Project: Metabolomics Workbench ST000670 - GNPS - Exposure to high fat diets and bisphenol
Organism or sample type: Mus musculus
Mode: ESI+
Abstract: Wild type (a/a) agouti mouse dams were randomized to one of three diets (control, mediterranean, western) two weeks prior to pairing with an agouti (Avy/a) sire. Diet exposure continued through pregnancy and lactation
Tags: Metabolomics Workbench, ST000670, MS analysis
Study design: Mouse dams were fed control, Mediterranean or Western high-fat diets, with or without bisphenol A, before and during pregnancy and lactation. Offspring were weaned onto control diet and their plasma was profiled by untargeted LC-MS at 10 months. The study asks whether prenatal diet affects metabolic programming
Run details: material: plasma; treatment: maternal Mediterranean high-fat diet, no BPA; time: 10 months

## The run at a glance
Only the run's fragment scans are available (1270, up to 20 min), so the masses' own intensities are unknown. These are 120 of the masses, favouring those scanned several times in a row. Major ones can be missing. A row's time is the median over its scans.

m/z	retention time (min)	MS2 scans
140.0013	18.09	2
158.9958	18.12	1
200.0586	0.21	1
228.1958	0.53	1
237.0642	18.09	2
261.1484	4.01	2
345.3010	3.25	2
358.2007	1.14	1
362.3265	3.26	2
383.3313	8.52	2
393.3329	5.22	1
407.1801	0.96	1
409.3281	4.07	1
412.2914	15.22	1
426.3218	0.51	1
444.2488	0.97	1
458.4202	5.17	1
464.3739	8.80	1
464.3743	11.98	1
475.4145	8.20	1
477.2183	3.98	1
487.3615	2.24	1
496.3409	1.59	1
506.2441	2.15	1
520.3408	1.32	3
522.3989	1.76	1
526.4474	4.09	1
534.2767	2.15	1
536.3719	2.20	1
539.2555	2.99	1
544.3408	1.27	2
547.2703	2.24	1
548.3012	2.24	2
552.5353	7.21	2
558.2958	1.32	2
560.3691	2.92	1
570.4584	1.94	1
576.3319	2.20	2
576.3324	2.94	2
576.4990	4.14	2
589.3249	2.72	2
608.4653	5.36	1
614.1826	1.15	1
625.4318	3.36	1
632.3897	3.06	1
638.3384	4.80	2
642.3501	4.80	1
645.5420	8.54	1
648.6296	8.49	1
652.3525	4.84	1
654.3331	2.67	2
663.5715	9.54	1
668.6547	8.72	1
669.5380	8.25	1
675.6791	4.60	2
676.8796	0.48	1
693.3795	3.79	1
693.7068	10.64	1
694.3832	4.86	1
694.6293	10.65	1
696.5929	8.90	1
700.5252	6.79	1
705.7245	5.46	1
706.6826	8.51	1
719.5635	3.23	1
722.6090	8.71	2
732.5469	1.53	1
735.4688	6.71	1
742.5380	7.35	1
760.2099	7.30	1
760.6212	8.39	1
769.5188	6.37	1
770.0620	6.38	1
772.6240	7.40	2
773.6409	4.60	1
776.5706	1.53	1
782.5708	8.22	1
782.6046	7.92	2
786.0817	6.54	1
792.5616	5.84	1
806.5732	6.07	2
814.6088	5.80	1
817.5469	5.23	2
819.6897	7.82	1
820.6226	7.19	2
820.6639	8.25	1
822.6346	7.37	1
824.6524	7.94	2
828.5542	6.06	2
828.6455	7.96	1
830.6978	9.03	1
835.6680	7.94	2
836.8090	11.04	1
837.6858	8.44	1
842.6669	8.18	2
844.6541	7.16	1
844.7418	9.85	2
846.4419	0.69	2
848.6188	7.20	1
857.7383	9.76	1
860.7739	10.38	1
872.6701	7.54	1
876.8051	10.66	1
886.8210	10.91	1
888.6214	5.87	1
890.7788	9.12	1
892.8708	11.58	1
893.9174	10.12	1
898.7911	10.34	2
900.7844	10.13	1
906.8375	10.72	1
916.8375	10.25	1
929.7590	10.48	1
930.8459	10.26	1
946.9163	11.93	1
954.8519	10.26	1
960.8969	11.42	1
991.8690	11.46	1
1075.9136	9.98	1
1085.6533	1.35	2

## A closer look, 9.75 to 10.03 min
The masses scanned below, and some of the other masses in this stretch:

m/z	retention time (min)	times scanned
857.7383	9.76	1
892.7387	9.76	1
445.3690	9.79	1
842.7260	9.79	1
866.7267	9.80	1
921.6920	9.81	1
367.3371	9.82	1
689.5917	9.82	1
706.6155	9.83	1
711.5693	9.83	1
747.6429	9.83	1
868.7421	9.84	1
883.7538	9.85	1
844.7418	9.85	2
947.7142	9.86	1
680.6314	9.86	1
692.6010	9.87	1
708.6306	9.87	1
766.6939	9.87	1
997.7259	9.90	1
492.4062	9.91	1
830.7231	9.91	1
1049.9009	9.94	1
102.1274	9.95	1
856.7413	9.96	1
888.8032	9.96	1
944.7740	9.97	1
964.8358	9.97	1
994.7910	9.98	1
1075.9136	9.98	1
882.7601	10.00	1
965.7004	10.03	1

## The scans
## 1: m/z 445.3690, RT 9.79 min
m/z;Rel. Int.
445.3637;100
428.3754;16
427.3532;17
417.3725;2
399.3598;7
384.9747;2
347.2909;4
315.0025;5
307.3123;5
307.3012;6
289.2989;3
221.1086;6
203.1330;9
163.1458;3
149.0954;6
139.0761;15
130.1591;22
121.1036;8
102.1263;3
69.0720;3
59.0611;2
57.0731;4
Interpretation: Fragments with one fitting formula: 130.1591 C8H20N+, 59.0611 C2H7N2+. No confident formula. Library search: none.

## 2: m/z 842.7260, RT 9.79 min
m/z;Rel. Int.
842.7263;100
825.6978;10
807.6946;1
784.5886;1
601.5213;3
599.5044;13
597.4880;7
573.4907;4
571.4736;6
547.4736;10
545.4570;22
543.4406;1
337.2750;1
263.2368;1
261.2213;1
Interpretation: Level 3: TG 50:5 | C53H92O6 | [M+NH4]+. Sum composition; the individual chains are not resolved.
Assigned peaks: 337.2750 C21H37O3+; 543.4406 C35H59O4+; 545.4570 C35H61O4+; 547.4736 C35H63O4+; 571.4736 C37H63O4+; 573.4907 C37H65O4+; 597.4880 C39H65O4+; 599.5044 C39H67O4+; 601.5213 C39H69O4+; 825.6978 C53H93O6+ loss of NH3; 842.7263 precursor

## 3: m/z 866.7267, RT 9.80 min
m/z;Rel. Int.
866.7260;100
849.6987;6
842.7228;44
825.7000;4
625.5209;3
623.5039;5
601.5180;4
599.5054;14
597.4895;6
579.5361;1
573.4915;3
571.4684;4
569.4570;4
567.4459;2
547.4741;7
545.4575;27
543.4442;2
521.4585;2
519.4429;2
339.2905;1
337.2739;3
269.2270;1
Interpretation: Ion formula C55H96NO6+; adduct and structure open. (p = 0.99). Class: Glycerolipids.
Assigned peaks: 337.2739 C21H37O3+; 521.4585 C33H61O4+; 545.4575 C35H61O4+; 547.4741 C35H63O4+; 569.4570 C37H61O4+; 571.4684 C37H63O4+; 597.4895 C39H65O4+; 599.5054 C39H67O4+; 601.5180 C39H69O4+; 623.5039 C41H67O4+; 625.5209 C41H69O4+; 825.7000 C53H93O6+ loss of C2H3N; 849.6987 C55H93O6+ loss of NH3; 866.7260 precursor

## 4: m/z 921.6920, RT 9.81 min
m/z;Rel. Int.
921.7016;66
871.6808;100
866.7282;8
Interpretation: Best ion formula, uncertain: C59H94NaO6+.

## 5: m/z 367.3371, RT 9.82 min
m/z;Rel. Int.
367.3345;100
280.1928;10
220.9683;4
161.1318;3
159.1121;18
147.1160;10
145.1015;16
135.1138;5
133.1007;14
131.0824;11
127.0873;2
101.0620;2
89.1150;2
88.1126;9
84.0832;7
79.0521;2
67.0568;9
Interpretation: Ion formula C27H43+; adduct and structure open. A better scan would help confirm this.

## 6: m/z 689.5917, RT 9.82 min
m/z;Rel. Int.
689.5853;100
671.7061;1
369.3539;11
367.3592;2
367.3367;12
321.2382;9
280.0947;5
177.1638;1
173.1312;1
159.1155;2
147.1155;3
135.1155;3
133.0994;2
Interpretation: Best ion formula, uncertain: C47H77O3+. This ion alone may not settle the call. (p = 0.74).
Assigned peaks: 177.1638 C13H21+; 367.3367 C27H43+; 367.3592 C24H47O2+; 369.3539 C27H45+; 689.5853 precursor

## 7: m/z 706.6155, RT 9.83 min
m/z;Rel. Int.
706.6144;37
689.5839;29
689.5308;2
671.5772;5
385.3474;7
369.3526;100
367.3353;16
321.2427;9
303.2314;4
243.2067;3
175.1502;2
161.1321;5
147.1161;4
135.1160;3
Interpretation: Lipid CE 20:4;O (C47H76O3, [M+NH4]+); chains and positions are not fixed. (p = 0.97).
Assigned peaks: 147.1161 C11H15+; 161.1321 C12H17+; 303.2314 C20H31O2+; 321.2427 C20H33O3+; 367.3353 C27H43+; 369.3526 C27H45+; 385.3474 C27H45O+; 671.5772 C47H75O2+ loss of H2O + NH3; 689.5839 C47H77O3+ loss of NH3; 706.6144 precursor

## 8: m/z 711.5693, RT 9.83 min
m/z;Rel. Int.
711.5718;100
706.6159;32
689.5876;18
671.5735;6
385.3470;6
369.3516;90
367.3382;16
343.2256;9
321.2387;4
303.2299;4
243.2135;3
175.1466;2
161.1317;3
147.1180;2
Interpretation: Comes out with scan 7, and the two masses fit one molecule, C47H76O3, as [M+NH4]+ there and [M+Na]+ here. Likely the lipid CE 20:4;O (C47H76O3, [M+Na]+). (p = 0.82).
Assigned peaks: 321.2387 C18H34NaO3+; 367.3382 C27H43+; 711.5718 precursor

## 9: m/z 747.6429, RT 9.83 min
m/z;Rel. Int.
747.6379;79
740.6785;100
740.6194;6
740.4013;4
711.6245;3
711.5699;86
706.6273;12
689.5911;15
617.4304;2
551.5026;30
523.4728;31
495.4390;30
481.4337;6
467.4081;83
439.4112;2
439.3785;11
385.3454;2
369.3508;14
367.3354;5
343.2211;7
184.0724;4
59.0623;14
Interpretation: Ion formula C49H83N2O3+; adduct and structure open. This ion alone may not settle the call.

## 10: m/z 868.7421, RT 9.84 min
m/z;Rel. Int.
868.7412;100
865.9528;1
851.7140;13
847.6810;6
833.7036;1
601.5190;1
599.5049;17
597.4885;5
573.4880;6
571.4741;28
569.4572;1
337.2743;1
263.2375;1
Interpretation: [M+NH4]+ of TG 52:6, C55H94O6 (rule-based lipid annotation).
Assigned peaks: 571.4741 C37H63O4+; 573.4880 C37H65O4+; 597.4885 C39H65O4+; 599.5049 C39H67O4+; 851.7140 C55H95O6+ loss of NH3; 868.7412 precursor

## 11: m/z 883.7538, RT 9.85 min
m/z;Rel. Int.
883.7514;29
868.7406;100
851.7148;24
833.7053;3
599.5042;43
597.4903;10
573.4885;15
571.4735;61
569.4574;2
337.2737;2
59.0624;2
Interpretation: Ion formula C55H99N2O6+; adduct and structure open. This ion alone may not settle the call.

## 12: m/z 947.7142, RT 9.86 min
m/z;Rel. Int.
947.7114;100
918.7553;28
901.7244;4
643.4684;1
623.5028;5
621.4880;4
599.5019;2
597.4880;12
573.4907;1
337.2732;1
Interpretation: Best ion formula, uncertain: C61H96NaO6+. A better scan would help confirm this.

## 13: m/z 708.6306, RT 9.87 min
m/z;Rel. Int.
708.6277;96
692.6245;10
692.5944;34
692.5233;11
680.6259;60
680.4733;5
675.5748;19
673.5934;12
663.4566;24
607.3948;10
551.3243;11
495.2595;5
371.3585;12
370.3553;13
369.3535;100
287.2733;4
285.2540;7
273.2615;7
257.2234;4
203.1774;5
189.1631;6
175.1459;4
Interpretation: Best ion formula, uncertain: C47H82NO3+.

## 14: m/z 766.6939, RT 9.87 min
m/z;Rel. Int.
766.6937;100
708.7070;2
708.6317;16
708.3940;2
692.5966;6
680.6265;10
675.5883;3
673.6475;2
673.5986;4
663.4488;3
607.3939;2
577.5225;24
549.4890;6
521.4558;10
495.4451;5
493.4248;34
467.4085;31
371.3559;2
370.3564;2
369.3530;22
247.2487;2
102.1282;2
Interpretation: [M+NH4]+ of TG 44:1, C47H88O6 (rule-based lipid annotation).
Assigned peaks: 102.1282 C6H16N+; 369.3530 C27H45+; 467.4085 C29H55O4+; 493.4248 C31H57O4+; 495.4451 C31H59O4+; 521.4558 C33H61O4+; 549.4890 C35H65O4+; 577.5225 C37H69O4+; 673.6475 C45H85O3+ loss of C2H7NO3; 692.5966 C43H80O6+•; 766.6937 precursor

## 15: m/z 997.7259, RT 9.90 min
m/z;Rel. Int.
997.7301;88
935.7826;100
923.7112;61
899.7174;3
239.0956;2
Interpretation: Best ion formula, uncertain: C65H98NaO6+. This ion alone may not settle the call.

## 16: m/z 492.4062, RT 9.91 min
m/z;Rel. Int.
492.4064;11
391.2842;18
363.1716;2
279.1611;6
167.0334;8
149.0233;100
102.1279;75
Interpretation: Best ion formula, uncertain: C30H54NO4+. This spectrum alone may not be enough to confirm it. (p = 0.63).
Assigned peaks: 149.0233 C8H5O3+; 167.0334 C8H7O4+; 279.1611 C16H23O4+; 391.2842 C24H39O4+; 492.4064 precursor

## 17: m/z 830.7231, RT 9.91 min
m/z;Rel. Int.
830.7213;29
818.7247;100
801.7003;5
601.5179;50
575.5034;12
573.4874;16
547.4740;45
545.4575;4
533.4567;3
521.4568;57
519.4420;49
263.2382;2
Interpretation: Ion formula C52H96NO6+; adduct and structure open. (p = 0.98). Class: Glycerolipids.
Assigned peaks: 519.4420 C33H59O4+; 521.4568 C33H61O4+; 545.4575 C35H61O4+; 547.4740 C35H63O4+; 573.4874 C37H65O4+; 575.5034 C37H67O4+; 601.5179 C39H69O4+; 801.7003 C51H93O6+ loss of CH3N; 830.7213 precursor

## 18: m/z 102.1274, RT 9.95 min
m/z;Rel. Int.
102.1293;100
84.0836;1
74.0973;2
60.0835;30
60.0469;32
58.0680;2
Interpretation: Best ion formula, uncertain: C6H16N+.

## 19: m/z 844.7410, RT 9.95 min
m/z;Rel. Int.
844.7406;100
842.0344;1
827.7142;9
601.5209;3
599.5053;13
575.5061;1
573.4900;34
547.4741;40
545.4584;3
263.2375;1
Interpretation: Lipid: TG 50:4 (C53H94O6, [M+NH4]+).
Assigned peaks: 545.4584 C35H61O4+; 547.4741 C35H63O4+; 573.4900 C37H65O4+; 599.5053 C39H67O4+; 601.5209 C39H69O4+; 827.7142 C53H95O6+ loss of NH3; 844.7406 precursor

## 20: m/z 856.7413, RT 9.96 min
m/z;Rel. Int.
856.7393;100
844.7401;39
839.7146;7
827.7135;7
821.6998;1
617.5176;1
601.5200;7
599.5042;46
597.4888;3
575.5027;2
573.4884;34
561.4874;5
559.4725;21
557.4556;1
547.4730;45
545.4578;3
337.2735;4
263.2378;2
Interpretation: Ion formula C54H98NO6+; adduct and structure open. (p = 0.99). Class: Glycerolipids.
Assigned peaks: 263.2378 C18H31O+; 337.2735 C21H37O3+; 545.4578 C35H61O4+; 547.4730 C35H63O4+; 559.4725 C36H63O4+; 561.4874 C36H65O4+; 573.4884 C37H65O4+; 575.5027 C37H67O4+; 597.4888 C39H65O4+; 599.5042 C39H67O4+; 601.5200 C39H69O4+; 827.7135 C53H95O6+ loss of CH3N; 839.7146 C54H95O6+ loss of NH3; 856.7393 precursor

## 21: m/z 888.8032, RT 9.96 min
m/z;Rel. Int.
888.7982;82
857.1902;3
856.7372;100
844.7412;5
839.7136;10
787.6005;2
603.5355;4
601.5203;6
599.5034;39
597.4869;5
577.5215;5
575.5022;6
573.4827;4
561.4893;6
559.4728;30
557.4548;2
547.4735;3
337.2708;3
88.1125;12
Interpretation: Best ion formula, uncertain: C56H106NO6+.

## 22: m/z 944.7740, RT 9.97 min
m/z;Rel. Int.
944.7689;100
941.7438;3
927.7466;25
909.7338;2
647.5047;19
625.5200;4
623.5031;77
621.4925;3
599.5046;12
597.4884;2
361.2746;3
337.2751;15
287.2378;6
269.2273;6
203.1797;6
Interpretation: triacylglycerol; TG 58:10; C61H98O6; [M+NH4]+.
Assigned peaks: 203.1797 C15H23+; 269.2273 C20H29+; 287.2378 C20H31O+; 337.2751 C21H37O3+; 361.2746 C23H37O3+; 599.5046 C39H67O4+; 623.5031 C41H67O4+; 625.5200 C41H69O4+; 647.5047 C43H67O4+; 927.7466 C61H99O6+ loss of NH3; 944.7689 precursor

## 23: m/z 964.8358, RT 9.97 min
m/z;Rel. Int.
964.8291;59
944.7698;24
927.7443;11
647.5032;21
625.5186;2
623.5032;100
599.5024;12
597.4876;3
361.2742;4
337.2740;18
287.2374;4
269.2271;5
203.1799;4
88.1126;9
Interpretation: Likely formula C62H106O6 ([M+NH4]+, ion C62H110NO6+). (p = 0.82). Class: Glycerolipids.
Assigned peaks: 203.1799 C15H23+; 269.2271 C20H29+; 337.2740 C21H37O3+; 599.5024 C39H67O4+; 623.5032 C41H67O4+; 964.8291 precursor

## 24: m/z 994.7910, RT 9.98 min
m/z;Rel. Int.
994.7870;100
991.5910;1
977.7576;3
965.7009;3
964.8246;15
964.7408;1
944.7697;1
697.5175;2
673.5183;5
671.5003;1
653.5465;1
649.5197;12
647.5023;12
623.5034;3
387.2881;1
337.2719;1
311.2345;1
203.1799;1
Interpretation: Level 3: TG 62:13 | C65H100O6 | [M+NH4]+.
Assigned peaks: 337.2719 C21H37O3+; 623.5034 C41H67O4+; 647.5023 C43H67O4+; 649.5197 C43H69O4+; 671.5003 C45H67O4+; 673.5183 C45H69O4+; 697.5175 C47H69O4+; 944.7697 C61H102NO6+ loss of C4H2; 964.7408 C63H98NO6+ loss of C2H6; 977.7576 C65H101O6+ loss of NH3; 994.7870 precursor

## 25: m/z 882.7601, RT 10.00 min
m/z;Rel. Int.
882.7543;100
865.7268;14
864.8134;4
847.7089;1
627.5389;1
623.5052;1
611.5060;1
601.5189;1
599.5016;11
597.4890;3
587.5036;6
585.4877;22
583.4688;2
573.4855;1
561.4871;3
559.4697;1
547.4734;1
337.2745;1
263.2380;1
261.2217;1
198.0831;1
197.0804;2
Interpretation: [M+NH4]+ of TG 53:6, C56H96O6 (rule-based lipid annotation). Only the total of carbons and double bonds is known.
Assigned peaks: 197.0804 C10H13O4+; 561.4871 C36H65O4+; 583.4688 C38H63O4+; 585.4877 C38H65O4+; 587.5036 C38H67O4+; 597.4890 C39H65O4+; 599.5016 C39H67O4+; 601.5189 C39H69O4+; 611.5060 C40H67O4+; 623.5052 C41H67O4+; 865.7268 C56H97O6+ loss of NH3; 882.7543 precursor

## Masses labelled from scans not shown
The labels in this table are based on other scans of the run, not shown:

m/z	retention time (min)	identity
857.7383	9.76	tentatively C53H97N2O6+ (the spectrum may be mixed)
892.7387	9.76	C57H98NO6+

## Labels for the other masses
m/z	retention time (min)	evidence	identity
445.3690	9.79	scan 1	unknown
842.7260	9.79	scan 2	TG 50:5, C53H92O6 [M+NH4]+
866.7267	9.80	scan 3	C55H96NO6+
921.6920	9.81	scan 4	tentatively C59H94NaO6+
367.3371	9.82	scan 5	probably C27H43+
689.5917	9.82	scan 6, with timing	probably [M+H]+ of the molecule that gives 706.6155 (CE 20:4;O)
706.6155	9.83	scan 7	CE 20:4;O, C47H76O3 [M+NH4]+
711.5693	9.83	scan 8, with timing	probably [M+Na]+ of the molecule that gives 706.6155 (CE 20:4;O)
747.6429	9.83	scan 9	probably C49H83N2O3+
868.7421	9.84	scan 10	TG 52:6, C55H94O6 [M+NH4]+
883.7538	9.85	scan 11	probably C55H99N2O6+
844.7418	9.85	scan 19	TG 50:4, C53H94O6 [M+NH4]+
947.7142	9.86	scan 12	tentatively C61H96NaO6+
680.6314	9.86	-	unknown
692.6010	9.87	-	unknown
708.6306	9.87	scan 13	tentatively C47H82NO3+
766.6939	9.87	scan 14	TG 44:1, C47H88O6 [M+NH4]+
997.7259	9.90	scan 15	tentatively C65H98NaO6+
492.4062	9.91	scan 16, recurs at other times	tentatively C30H54NO4+ (perhaps background, or a peak's tail)
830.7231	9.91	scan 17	C52H96NO6+
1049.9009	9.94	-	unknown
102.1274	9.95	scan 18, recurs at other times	tentatively C6H16N+ (perhaps background, or a peak's tail)
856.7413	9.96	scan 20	C54H98NO6+
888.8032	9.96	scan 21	tentatively C56H106NO6+
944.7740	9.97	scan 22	TG 58:10, C61H98O6 [M+NH4]+
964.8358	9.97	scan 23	probably C62H106O6 [M+NH4]+
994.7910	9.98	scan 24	TG 62:13, C65H100O6 [M+NH4]+
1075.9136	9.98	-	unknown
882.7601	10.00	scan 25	TG 53:6, C56H96O6 [M+NH4]+
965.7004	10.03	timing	probably [M+K]+ of the molecule that gives 944.7740 (TG 58:10)

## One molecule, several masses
- At 9.83 min, 3 masses probably come from one molecule, CE 20:4;O (C47H76O3): 706.6155 [M+NH4]+, 689.5917 [M+H]+ and 711.5693 [M+Na]+.
- At 9.97 min, 2 masses probably come from one molecule, TG 58:10 (C61H98O6): 944.7740 [M+NH4]+ and 965.7004 [M+K]+.